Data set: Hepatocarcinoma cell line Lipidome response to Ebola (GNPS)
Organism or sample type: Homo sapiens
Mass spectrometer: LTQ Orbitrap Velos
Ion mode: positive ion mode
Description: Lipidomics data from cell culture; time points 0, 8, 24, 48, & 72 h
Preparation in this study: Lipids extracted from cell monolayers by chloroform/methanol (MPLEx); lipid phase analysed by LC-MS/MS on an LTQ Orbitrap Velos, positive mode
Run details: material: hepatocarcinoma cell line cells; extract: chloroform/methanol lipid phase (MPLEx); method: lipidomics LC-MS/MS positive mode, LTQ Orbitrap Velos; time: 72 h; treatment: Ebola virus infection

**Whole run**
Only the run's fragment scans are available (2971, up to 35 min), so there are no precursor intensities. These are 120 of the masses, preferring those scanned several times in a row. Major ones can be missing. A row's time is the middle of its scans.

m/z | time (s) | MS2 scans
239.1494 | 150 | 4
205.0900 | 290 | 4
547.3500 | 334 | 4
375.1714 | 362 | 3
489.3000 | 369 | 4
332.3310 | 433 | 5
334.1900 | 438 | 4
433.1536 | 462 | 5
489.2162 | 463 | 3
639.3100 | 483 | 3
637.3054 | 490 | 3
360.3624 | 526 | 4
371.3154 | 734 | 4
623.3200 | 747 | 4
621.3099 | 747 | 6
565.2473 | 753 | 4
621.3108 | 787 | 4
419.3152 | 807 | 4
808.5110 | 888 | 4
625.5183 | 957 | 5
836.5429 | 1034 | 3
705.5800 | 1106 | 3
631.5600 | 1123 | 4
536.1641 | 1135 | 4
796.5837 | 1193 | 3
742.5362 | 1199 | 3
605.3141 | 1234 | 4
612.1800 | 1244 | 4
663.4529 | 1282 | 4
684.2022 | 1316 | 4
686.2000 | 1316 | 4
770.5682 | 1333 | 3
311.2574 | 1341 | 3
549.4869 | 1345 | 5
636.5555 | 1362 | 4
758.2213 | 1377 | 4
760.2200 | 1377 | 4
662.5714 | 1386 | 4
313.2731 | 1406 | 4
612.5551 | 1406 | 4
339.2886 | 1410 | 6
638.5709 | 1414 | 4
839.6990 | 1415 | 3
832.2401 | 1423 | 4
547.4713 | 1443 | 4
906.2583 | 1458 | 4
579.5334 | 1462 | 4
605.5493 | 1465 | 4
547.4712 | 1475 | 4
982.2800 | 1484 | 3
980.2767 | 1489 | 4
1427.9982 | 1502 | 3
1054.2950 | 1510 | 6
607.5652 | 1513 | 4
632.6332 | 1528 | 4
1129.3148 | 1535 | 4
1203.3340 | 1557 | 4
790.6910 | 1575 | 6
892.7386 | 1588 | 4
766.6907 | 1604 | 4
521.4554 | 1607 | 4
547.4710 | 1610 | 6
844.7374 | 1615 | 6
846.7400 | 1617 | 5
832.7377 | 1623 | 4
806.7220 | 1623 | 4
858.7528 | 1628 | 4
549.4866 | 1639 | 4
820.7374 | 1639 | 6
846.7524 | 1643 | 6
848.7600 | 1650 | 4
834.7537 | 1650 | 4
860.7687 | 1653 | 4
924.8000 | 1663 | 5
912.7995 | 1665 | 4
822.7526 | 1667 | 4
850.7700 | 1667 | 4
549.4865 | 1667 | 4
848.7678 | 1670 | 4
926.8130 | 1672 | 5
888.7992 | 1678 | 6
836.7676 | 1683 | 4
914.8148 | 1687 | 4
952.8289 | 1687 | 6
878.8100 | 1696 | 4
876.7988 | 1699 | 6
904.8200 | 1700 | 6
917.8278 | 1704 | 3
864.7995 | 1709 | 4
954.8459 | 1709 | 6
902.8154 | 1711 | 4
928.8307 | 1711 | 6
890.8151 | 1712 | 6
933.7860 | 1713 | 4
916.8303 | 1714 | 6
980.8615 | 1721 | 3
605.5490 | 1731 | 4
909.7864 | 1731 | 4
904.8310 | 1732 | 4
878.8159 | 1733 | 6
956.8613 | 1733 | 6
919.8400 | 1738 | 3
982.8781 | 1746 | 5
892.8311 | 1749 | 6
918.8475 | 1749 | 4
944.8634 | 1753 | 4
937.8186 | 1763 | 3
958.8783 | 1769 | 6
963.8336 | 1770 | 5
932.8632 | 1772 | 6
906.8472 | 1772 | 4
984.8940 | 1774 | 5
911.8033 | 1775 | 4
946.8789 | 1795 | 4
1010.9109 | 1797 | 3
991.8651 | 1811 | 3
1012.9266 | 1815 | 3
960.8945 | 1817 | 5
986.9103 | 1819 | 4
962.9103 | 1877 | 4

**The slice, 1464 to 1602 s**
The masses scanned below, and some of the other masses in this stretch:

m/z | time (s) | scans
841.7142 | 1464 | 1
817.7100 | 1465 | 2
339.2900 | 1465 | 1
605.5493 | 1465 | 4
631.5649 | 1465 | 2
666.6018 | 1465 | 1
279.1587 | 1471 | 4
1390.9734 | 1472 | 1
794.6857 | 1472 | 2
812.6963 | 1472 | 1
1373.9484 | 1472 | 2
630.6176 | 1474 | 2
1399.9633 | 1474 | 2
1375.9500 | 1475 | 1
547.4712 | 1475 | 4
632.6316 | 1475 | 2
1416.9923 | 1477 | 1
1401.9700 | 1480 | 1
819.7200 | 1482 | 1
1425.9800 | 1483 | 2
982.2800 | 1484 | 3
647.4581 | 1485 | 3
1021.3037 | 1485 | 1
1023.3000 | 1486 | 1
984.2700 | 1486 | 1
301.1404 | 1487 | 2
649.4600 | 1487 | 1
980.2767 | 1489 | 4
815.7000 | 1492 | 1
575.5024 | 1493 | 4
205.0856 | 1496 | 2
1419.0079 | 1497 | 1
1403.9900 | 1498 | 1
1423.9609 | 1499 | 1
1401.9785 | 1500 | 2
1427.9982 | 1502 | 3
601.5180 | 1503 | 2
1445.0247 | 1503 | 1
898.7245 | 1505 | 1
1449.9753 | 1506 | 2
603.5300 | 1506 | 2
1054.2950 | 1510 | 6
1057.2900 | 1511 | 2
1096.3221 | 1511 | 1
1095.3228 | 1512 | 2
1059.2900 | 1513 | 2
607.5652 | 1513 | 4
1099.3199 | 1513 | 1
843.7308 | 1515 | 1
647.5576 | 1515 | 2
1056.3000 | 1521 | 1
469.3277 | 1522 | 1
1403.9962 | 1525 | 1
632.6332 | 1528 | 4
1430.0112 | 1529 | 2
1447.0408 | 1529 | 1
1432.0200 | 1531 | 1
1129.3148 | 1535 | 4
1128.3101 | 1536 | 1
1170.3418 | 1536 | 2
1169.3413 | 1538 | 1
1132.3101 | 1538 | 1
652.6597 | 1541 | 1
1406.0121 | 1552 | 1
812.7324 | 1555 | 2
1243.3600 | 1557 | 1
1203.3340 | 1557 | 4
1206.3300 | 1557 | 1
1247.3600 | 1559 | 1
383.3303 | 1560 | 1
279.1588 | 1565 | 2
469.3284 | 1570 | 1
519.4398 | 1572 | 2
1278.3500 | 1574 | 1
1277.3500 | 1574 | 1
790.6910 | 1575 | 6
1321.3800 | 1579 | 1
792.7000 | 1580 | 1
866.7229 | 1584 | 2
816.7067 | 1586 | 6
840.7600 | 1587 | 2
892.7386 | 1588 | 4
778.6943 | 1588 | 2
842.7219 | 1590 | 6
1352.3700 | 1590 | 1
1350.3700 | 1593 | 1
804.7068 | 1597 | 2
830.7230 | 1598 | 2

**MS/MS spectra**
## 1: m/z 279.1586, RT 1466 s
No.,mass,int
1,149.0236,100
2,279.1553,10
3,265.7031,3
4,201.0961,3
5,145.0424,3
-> C16H23O4+; most likely C16H22O4 as [M+H]+. No structure assigned. Estimated probability 0.77. Class: Benzene and substituted derivatives.
Peak assignments: 149.0236 C8H5O3+
Candidates for C16H22O4 [M+H]+, with the chance of each: Dibutyl phthalate, CCCCOC(=O)c1ccccc1C(=O)OCCCC 0.27; Diisobutyl phthalate, CC(C)COC(=O)c1ccccc1C(=O)OCC(C)C 0.07; Octyl hydrogen phthalate, CCCCCCCCOC(=O)c1ccccc1C(=O)O 0.07; other 0.59

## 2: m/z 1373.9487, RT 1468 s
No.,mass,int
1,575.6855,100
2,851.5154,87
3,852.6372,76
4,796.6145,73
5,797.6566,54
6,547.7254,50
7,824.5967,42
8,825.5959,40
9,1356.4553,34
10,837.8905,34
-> Best ion formula, uncertain: C75H139O17P2+. This ion alone may not settle the call. Much of the strong signal is not assigned to this ion.

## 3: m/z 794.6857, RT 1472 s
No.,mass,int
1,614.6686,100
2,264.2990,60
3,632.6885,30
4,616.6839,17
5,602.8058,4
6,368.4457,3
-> The ion is C48H92NO7+. A better scan would help confirm this.

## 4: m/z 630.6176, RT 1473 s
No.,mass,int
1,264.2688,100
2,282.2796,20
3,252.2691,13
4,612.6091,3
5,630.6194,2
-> Tentatively the lipid Cer 42:2;O2 (C42H81NO3, [M+H-H2O]+). Estimated probability 0.67.
Peak assignments: 252.2691 C17H34N+; 264.2688 C18H34N+; 282.2796 C18H36NO+; 630.6194 precursor

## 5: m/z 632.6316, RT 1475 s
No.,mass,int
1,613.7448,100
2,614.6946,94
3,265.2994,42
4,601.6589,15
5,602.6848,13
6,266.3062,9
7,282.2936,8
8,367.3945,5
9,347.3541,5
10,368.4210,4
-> The ion is C42H82NO2+. A better scan would help confirm this. Much of the strong signal is not assigned to this ion.

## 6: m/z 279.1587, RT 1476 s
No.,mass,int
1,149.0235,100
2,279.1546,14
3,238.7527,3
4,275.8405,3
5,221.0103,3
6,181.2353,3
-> C16H23O4+; most likely C16H22O4 as [M+H]+. No structure assigned. Estimated probability 0.77. Class: Benzene and substituted derivatives.
Peak assignments: 149.0235 C8H5O3+
Candidates for C16H22O4 [M+H]+, with the chance of each: Dibutyl phthalate, CCCCOC(=O)c1ccccc1C(=O)OCCCC 0.27; Diisobutyl phthalate, CC(C)COC(=O)c1ccccc1C(=O)OCC(C)C 0.07; Octyl hydrogen phthalate, CCCCCCCCOC(=O)c1ccccc1C(=O)O 0.06; other 0.60

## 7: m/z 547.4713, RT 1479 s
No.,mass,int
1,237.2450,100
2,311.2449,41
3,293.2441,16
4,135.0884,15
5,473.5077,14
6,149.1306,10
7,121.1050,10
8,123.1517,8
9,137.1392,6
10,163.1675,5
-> Best ion formula, uncertain: C35H63O4+. Much of the strong signal is not assigned to this ion.

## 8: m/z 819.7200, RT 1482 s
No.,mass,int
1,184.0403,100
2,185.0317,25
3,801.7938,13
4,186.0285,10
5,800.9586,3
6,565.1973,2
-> Best ion formula, uncertain: C47H98N2O6P+. What was isolated is the M+2 isotope of that ion.

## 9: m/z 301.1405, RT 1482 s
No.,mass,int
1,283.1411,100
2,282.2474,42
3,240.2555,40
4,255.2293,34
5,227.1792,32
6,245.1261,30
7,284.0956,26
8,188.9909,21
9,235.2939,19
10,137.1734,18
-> The ion is C16H22NaO4+. This ion alone may not settle the call. Much of the strong signal is not assigned to this ion.

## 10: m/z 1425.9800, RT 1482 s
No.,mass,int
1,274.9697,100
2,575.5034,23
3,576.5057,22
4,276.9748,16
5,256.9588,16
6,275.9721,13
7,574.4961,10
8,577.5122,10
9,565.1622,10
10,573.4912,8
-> Tentatively the lipid CL 68:3 (C77H144O17P2, [M+Na]+). A better scan would help confirm this. Estimated probability 0.52.
Peak assignments: 256.9588 C3H8NaO8P2+; 274.9697 C3H10NaO9P2+

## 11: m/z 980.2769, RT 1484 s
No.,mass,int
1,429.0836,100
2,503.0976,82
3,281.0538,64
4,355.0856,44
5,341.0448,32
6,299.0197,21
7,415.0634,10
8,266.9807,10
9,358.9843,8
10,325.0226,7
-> Reads as siloxane background ion. A better scan would help confirm this. Estimated probability 0.93.

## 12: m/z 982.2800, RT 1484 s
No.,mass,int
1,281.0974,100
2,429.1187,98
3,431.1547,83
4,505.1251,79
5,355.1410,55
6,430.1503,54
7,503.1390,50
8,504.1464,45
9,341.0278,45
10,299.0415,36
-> Best ion formula, uncertain: C43H52NO25+. A better scan would help confirm this. Estimated probability 0.72.
Peak assignments: 281.0974 C21H13O+; 355.1410 C20H21NO5+•; 429.1187 C22H21O9+; 430.1503 C22H24NO8+; 431.1547 C19H27O11+; 503.1390 C21H27O14+; 504.1464 C31H22NO6+; 505.1251 C13H29O20+

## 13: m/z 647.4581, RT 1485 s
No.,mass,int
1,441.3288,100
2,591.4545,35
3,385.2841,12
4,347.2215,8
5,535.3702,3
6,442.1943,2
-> [M+H]+ of C42H63O3P; best candidate, uncertain: Irgafos 168, CC(C)(C)c1ccc(OP(Oc2ccc(C(C)(C)C)cc2C(C)(C)C)Oc2ccc(C(C)(C)C)cc2C(C)(C)C)c(C(C)(C)C)c1. Estimated probability 0.53. Class: Benzene and substituted derivatives. A better scan would help confirm this.
Candidates for C42H63O3P [M+H]+, with the chance of each: Irgafos 168, CC(C)(C)c1ccc(OP(Oc2ccc(C(C)(C)C)cc2C(C)(C)C)Oc2ccc(C(C)(C)C)cc2C(C)(C)C)c(C(C)(C)C)c1 0.53; tris(3,5-ditert-butylphenyl) phosphite, CC(C)(C)c1cc(OP(Oc2cc(C(C)(C)C)cc(C(C)(C)C)c2)Oc2cc(C(C)(C)C)cc(C(C)(C)C)c2)cc(C(C)(C)C)c1 0.03; other 0.44

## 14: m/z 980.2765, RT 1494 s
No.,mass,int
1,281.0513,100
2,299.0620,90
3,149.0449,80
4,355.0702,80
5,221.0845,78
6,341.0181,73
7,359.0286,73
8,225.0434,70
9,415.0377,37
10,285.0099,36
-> Small ions: 149.0449 C5H9O5+.

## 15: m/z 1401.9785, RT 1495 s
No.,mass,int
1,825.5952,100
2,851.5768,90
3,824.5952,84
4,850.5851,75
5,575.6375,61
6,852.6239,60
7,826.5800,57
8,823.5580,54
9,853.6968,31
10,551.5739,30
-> Best ion formula, uncertain: C77H143O17P2+. This ion alone may not settle the call. Much of the strong signal is not assigned to this ion.

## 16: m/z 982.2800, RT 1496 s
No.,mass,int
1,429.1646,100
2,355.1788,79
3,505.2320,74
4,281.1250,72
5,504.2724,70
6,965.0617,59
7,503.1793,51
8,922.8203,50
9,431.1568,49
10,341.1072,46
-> Best ion formula, uncertain: C43H52NO25+. Estimated probability 0.52.
Peak assignments: 281.1250 C14H19NO5+•; 341.1072 C12H21O11+; 355.1788 C21H25NO4+•; 429.1646 C34H21+; 431.1568 C22H25NO8+•; 503.1793 C40H23+; 504.2724 C28H40O8+•; 505.2320 C26H35NO9+•

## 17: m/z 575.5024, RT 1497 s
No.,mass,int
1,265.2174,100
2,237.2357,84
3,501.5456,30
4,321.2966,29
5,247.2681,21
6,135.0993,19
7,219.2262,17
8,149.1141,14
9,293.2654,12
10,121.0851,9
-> Best ion formula, uncertain: C37H67O4+. Much of the strong signal is not assigned to this ion.

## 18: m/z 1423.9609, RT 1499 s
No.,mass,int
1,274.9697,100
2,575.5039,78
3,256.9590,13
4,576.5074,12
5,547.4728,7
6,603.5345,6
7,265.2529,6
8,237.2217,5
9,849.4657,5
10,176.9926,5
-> Tentatively the lipid CL 68:4 (C77H142O17P2, [M+Na]+). Estimated probability 0.53.
Peak assignments: 176.9926 C3H7NaO5P+; 237.2217 C16H29O+; 256.9590 C3H8NaO8P2+; 265.2529 C18H33O+; 274.9697 C3H10NaO9P2+

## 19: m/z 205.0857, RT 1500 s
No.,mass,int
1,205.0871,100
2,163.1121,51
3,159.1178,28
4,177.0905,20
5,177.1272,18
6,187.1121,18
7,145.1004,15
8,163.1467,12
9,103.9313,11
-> Best ion formula, uncertain: C12H13O3+. This spectrum alone may not be enough to confirm it.

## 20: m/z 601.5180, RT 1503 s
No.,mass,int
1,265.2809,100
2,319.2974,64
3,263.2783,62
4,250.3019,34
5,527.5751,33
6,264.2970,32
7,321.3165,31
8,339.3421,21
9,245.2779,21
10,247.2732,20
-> Best ion formula, uncertain: C39H69O4+. Much of the strong signal is not assigned to this ion.

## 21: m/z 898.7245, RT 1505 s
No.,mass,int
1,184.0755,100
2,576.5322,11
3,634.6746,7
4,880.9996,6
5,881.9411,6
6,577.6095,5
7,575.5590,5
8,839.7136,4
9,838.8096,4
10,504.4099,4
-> Likely the lipid PC 44:2 (C52H100NO8P, [M+H]+). Estimated probability 0.76.
Peak assignments: 184.0755 C12H10NO+

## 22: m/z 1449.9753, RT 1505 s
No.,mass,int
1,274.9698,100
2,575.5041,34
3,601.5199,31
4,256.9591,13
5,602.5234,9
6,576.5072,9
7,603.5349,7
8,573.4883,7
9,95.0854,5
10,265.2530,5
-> Best ion formula, uncertain: C79H144NaO17P2+. Estimated probability 0.64.
Peak assignments: 95.0854 C7H11+; 256.9591 C3H8NaO8P2+; 265.2530 C18H33O+; 274.9698 C3H10NaO9P2+

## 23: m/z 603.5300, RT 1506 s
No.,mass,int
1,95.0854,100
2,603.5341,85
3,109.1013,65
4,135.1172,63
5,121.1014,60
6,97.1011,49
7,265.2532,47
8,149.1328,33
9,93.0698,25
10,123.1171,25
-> Small ions: 149.1328 C11H17+, 135.1172 C10H15+, 123.1171 C9H15+, 121.1014 C9H13+, 109.1013 C8H13+, 97.1011 C7H13+, 95.0854 C7H11+, 93.0698 C7H9+.

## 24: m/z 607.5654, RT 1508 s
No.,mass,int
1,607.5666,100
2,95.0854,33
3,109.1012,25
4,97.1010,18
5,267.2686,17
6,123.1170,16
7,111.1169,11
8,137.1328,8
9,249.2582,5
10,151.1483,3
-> The ion is C39H75O4+. Estimated probability 1.00. Class: Glycerolipids.
Peak assignments: 95.0854 C7H11+; 97.1010 C7H13+; 109.1012 C8H13+; 111.1169 C8H15+; 123.1170 C9H15+; 137.1328 C10H17+; 151.1483 C11H19+; 249.2582 C18H33+; 267.2686 C18H35O+; 607.5666 precursor

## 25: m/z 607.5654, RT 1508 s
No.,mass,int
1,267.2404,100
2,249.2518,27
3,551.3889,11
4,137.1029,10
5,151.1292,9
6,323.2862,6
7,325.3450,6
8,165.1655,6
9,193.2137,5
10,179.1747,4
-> The ion is C39H75O4+. A better scan would help confirm this.

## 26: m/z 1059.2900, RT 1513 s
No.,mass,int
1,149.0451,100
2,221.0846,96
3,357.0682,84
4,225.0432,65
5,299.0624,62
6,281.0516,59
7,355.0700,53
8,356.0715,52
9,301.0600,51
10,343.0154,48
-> Unassigned.

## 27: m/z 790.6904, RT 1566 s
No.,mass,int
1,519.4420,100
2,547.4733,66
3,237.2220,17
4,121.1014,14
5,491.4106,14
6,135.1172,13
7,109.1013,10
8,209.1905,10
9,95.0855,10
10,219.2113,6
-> triacylglycerol; TG 46:3; C49H88O6; [M+NH4]+.
Peak assignments: 95.0855 C7H11+; 109.1013 C8H13+; 121.1014 C9H13+; 135.1172 C10H15+; 209.1905 C14H25O+; 219.2113 C16H27+; 237.2220 C16H29O+; 491.4106 C31H55O4+; 519.4420 C33H59O4+; 547.4733 C35H63O4+

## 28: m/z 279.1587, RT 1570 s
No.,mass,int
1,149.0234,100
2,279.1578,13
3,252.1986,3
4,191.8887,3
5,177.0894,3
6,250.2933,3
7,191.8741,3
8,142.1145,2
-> C16H23O4+; most likely C16H22O4 as [M+H]+. No structure assigned. Estimated probability 0.95. Class: Benzene and substituted derivatives.
Peak assignments: 149.0234 C8H5O3+; 279.1578 precursor
Candidates for C16H22O4 [M+H]+, with the chance of each: Dibutyl phthalate, CCCCOC(=O)c1ccccc1C(=O)OCCCC 0.29; Diisobutyl phthalate, CC(C)COC(=O)c1ccccc1C(=O)OCC(C)C 0.07; Octyl hydrogen phthalate, CCCCCCCCOC(=O)c1ccccc1C(=O)O 0.07; other 0.57

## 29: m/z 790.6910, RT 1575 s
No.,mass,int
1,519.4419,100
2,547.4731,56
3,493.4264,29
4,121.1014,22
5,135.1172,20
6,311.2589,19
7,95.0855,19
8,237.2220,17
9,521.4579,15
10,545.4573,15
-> triacylglycerol; TG 46:3; C49H88O6; [M+NH4]+.
Peak assignments: 95.0855 C7H11+; 121.1014 C9H13+; 135.1172 C10H15+; 237.2220 C16H29O+; 311.2589 C19H35O3+; 493.4264 C31H57O4+; 519.4419 C33H59O4+; 521.4579 C33H61O4+; 545.4573 C35H61O4+; 547.4731 C35H63O4+

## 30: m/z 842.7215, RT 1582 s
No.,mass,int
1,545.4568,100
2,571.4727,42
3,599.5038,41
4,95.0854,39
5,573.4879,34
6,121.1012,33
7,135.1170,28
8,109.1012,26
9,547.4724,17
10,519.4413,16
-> Level 3: TG 50:5 | C53H92O6 | [M+NH4]+.
Peak assignments: 95.0854 C7H11+; 109.1012 C8H13+; 121.1012 C9H13+; 135.1170 C10H15+; 519.4413 C33H59O4+; 545.4568 C35H61O4+; 547.4724 C35H63O4+; 571.4727 C37H63O4+; 573.4879 C37H65O4+; 599.5038 C39H67O4+

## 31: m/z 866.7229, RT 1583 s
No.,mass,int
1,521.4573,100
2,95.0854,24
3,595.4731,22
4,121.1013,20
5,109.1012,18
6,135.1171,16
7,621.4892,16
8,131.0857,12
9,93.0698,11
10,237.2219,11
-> Lipid: TG 52:7 (C55H92O6, [M+NH4]+).
Peak assignments: 93.0698 C7H9+; 95.0854 C7H11+; 109.1012 C8H13+; 121.1013 C9H13+; 131.0857 C10H11+; 135.1171 C10H15+; 237.2219 C16H29O+; 521.4573 C33H61O4+; 595.4731 C39H63O4+; 621.4892 C41H65O4+

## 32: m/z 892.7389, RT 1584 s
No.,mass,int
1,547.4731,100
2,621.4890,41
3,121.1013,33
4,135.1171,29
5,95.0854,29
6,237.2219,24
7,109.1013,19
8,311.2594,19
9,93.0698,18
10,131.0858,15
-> Level 3: TG 54:8 | C57H94O6 | [M+NH4]+.
Peak assignments: 93.0698 C7H9+; 95.0854 C7H11+; 109.1013 C8H13+; 121.1013 C9H13+; 131.0858 C10H11+; 135.1171 C10H15+; 237.2219 C16H29O+; 311.2594 C19H35O3+; 547.4731 C35H63O4+; 621.4890 C41H65O4+

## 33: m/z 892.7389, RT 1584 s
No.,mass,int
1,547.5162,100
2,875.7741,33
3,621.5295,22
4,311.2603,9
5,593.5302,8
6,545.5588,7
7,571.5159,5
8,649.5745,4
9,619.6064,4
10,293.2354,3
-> The ion is C57H98NO6+. A better scan would help confirm this.

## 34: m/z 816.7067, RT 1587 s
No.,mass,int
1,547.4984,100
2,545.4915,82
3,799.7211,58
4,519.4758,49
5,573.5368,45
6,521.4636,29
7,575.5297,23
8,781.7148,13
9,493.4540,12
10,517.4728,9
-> Best ion formula, uncertain: C51H94NO6+. Estimated probability 0.80. Class: Glycerolipids.
Peak assignments: 519.4758 C34H63O3+; 545.4915 C36H65O3+; 547.4984 C35H65NO3+•; 575.5297 C37H69NO3+•

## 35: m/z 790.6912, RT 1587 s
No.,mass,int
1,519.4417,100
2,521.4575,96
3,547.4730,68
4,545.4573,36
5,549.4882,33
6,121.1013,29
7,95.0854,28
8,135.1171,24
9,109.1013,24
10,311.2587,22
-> [M+NH4]+ of TG 46:3, C49H88O6 (rule-based lipid annotation).
Peak assignments: 95.0854 C7H11+; 109.1013 C8H13+; 121.1013 C9H13+; 135.1171 C10H15+; 311.2587 C19H35O3+; 519.4417 C33H59O4+; 521.4575 C33H61O4+; 545.4573 C35H61O4+; 547.4730 C35H63O4+; 549.4882 C35H65O4+

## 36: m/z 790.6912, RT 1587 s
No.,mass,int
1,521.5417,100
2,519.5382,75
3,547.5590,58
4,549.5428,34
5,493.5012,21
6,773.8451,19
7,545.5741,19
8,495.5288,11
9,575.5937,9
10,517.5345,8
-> The ion is C49H92NO6+. A better scan would help confirm this.

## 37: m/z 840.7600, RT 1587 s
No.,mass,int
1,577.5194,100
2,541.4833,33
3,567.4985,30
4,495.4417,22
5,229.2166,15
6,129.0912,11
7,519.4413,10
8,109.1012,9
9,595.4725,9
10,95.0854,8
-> Level 4: C51H102NO7+.
Peak assignments: 95.0854 C7H11+; 109.1012 C8H13+; 129.0912 C7H13O2+; 229.2166 C14H29O2+; 495.4417 C31H59O4+; 541.4833 C33H65O5+; 567.4985 C35H67O5+

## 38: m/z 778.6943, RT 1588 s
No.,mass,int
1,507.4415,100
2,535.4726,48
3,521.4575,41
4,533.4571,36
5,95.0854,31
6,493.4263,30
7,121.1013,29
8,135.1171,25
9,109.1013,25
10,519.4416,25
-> Lipid: TG 45:2 (C48H88O6, [M+NH4]+). Only the total of carbons and double bonds is known.
Peak assignments: 95.0854 C7H11+; 109.1013 C8H13+; 121.1013 C9H13+; 135.1171 C10H15+; 493.4263 C31H57O4+; 507.4415 C32H59O4+; 519.4416 C33H59O4+; 521.4575 C33H61O4+; 533.4571 C34H61O4+; 535.4726 C34H63O4+

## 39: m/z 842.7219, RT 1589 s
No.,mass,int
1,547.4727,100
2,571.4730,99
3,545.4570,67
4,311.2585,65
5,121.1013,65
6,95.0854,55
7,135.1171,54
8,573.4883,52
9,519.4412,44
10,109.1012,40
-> Lipid: TG 50:5 (C53H92O6, [M+NH4]+).
Peak assignments: 95.0854 C7H11+; 109.1012 C8H13+; 121.1013 C9H13+; 135.1171 C10H15+; 311.2585 C19H35O3+; 519.4412 C33H59O4+; 545.4570 C35H61O4+; 547.4727 C35H63O4+; 571.4730 C37H63O4+; 573.4883 C37H65O4+

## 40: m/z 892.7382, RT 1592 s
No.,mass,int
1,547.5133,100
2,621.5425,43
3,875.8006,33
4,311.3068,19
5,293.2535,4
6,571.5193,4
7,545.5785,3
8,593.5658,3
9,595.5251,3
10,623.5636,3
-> Best ion formula, uncertain: C57H98NO6+. A better scan would help confirm this. Estimated probability 0.74.
Peak assignments: 547.5133 C39H65N+•

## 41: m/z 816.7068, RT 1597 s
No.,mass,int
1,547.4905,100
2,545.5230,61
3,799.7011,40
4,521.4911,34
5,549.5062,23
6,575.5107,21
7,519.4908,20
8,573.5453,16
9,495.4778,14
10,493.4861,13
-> Best ion formula, uncertain: C51H94NO6+.

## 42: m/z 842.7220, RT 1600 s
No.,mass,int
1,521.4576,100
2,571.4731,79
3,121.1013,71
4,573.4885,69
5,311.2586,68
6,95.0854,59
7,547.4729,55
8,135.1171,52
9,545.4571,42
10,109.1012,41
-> triacylglycerol; TG 50:5; C53H92O6; [M+NH4]+.
Peak assignments: 95.0854 C7H11+; 109.1012 C8H13+; 121.1013 C9H13+; 135.1171 C10H15+; 311.2586 C19H35O3+; 521.4576 C33H61O4+; 545.4571 C35H61O4+; 547.4729 C35H63O4+; 571.4731 C37H63O4+; 573.4885 C37H65O4+

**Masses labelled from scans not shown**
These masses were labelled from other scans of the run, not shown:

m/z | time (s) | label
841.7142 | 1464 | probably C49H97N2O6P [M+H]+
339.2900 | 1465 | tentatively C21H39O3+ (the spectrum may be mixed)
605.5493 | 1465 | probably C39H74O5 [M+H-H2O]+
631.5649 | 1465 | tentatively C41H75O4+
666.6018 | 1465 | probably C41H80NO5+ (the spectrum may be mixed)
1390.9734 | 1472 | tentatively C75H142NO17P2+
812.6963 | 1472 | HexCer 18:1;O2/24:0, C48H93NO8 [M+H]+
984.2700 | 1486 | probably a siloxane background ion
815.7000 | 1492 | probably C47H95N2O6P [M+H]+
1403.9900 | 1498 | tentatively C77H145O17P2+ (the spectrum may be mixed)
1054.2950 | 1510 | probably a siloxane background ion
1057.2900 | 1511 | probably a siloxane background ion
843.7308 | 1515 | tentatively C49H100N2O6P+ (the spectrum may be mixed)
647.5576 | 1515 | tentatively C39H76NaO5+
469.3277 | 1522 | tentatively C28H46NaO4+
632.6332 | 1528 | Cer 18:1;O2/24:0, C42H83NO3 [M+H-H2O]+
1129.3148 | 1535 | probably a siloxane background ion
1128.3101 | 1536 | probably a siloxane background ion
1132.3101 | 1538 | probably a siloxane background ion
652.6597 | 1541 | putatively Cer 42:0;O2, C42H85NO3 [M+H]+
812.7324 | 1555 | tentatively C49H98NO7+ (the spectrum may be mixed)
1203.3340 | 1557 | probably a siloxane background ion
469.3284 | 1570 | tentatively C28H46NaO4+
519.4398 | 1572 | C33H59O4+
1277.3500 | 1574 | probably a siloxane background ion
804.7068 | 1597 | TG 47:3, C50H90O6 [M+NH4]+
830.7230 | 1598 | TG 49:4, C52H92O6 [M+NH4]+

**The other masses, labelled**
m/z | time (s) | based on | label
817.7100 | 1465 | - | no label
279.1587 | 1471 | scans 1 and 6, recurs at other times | probably C16H22O4 [M+H]+ (perhaps background, or a peak's tail)
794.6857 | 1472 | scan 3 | probably C48H92NO7+
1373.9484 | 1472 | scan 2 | tentatively C75H139O17P2+ (the spectrum may be mixed)
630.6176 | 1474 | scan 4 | tentatively Cer 42:2;O2, C42H81NO3 [M+H-H2O]+
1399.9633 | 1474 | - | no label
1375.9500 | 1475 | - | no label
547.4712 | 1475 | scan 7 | tentatively C35H63O4+ (the spectrum may be mixed)
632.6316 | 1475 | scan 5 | probably C42H82NO2+ (the spectrum may be mixed)
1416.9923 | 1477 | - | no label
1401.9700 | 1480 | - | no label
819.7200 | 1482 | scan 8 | perhaps an isotope peak of C47H98N2O6P+
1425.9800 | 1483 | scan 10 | tentatively CL 68:3, C77H144O17P2 [M+Na]+
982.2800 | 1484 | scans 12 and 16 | tentatively C43H52NO25+
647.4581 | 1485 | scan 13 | tentatively Irgafos 168, C42H63O3P [M+H]+, usually a lab contaminant
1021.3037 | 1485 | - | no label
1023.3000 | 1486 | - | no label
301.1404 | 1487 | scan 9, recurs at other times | probably C16H22NaO4+ (the spectrum may be mixed) (perhaps background, or a peak's tail)
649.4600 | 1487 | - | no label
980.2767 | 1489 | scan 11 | probably a siloxane background ion
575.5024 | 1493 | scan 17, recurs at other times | tentatively C37H67O4+ (the spectrum may be mixed) (perhaps background, or a peak's tail)
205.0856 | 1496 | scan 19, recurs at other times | tentatively C12H13O3+ (perhaps background, or a peak's tail)
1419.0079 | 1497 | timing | probably [M+NH4]+ of the molecule that gives 1423.9609 (tentatively CL 68:4)
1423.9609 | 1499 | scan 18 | tentatively CL 68:4, C77H142O17P2 [M+Na]+
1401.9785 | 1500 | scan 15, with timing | probably [M+H]+ of the molecule that gives 1423.9609 (tentatively CL 68:4)
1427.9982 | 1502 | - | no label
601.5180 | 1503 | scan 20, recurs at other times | tentatively C39H69O4+ (the spectrum may be mixed) (perhaps background, or a peak's tail)
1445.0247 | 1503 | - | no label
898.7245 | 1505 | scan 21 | likely PC 44:2, C52H100NO8P [M+H]+
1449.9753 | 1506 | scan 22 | tentatively C79H144NaO17P2+
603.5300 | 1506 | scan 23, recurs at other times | no label (perhaps background, or a peak's tail)
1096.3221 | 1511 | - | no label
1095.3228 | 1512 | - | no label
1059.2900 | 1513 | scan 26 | no label
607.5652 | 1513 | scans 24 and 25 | C39H75O4+
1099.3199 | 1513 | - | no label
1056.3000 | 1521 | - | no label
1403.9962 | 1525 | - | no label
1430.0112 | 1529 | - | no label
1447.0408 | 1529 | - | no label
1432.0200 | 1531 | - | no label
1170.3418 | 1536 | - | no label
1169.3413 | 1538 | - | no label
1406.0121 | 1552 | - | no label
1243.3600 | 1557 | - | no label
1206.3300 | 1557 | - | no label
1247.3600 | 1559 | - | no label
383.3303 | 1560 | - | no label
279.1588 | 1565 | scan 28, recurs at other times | probably C16H22O4 [M+H]+ (perhaps background, or a peak's tail)
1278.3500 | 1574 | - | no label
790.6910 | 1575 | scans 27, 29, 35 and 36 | TG 46:3, C49H88O6 [M+NH4]+
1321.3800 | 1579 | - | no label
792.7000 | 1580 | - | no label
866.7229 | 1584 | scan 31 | TG 52:7, C55H92O6 [M+NH4]+
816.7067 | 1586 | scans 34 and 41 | tentatively C51H94NO6+
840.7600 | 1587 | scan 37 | C51H102NO7+
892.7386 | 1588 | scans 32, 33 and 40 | TG 54:8, C57H94O6 [M+NH4]+
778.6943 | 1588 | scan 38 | TG 45:2, C48H88O6 [M+NH4]+
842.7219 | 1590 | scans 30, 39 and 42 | TG 50:5, C53H92O6 [M+NH4]+
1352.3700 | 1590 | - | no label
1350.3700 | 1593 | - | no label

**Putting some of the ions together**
- At 1499 s, 3 masses probably come from one molecule, tentatively CL 68:4 (C77H142O17P2): 1423.9609 [M+Na]+, 1401.9785 [M+H]+ and 1419.0079 [M+NH4]+.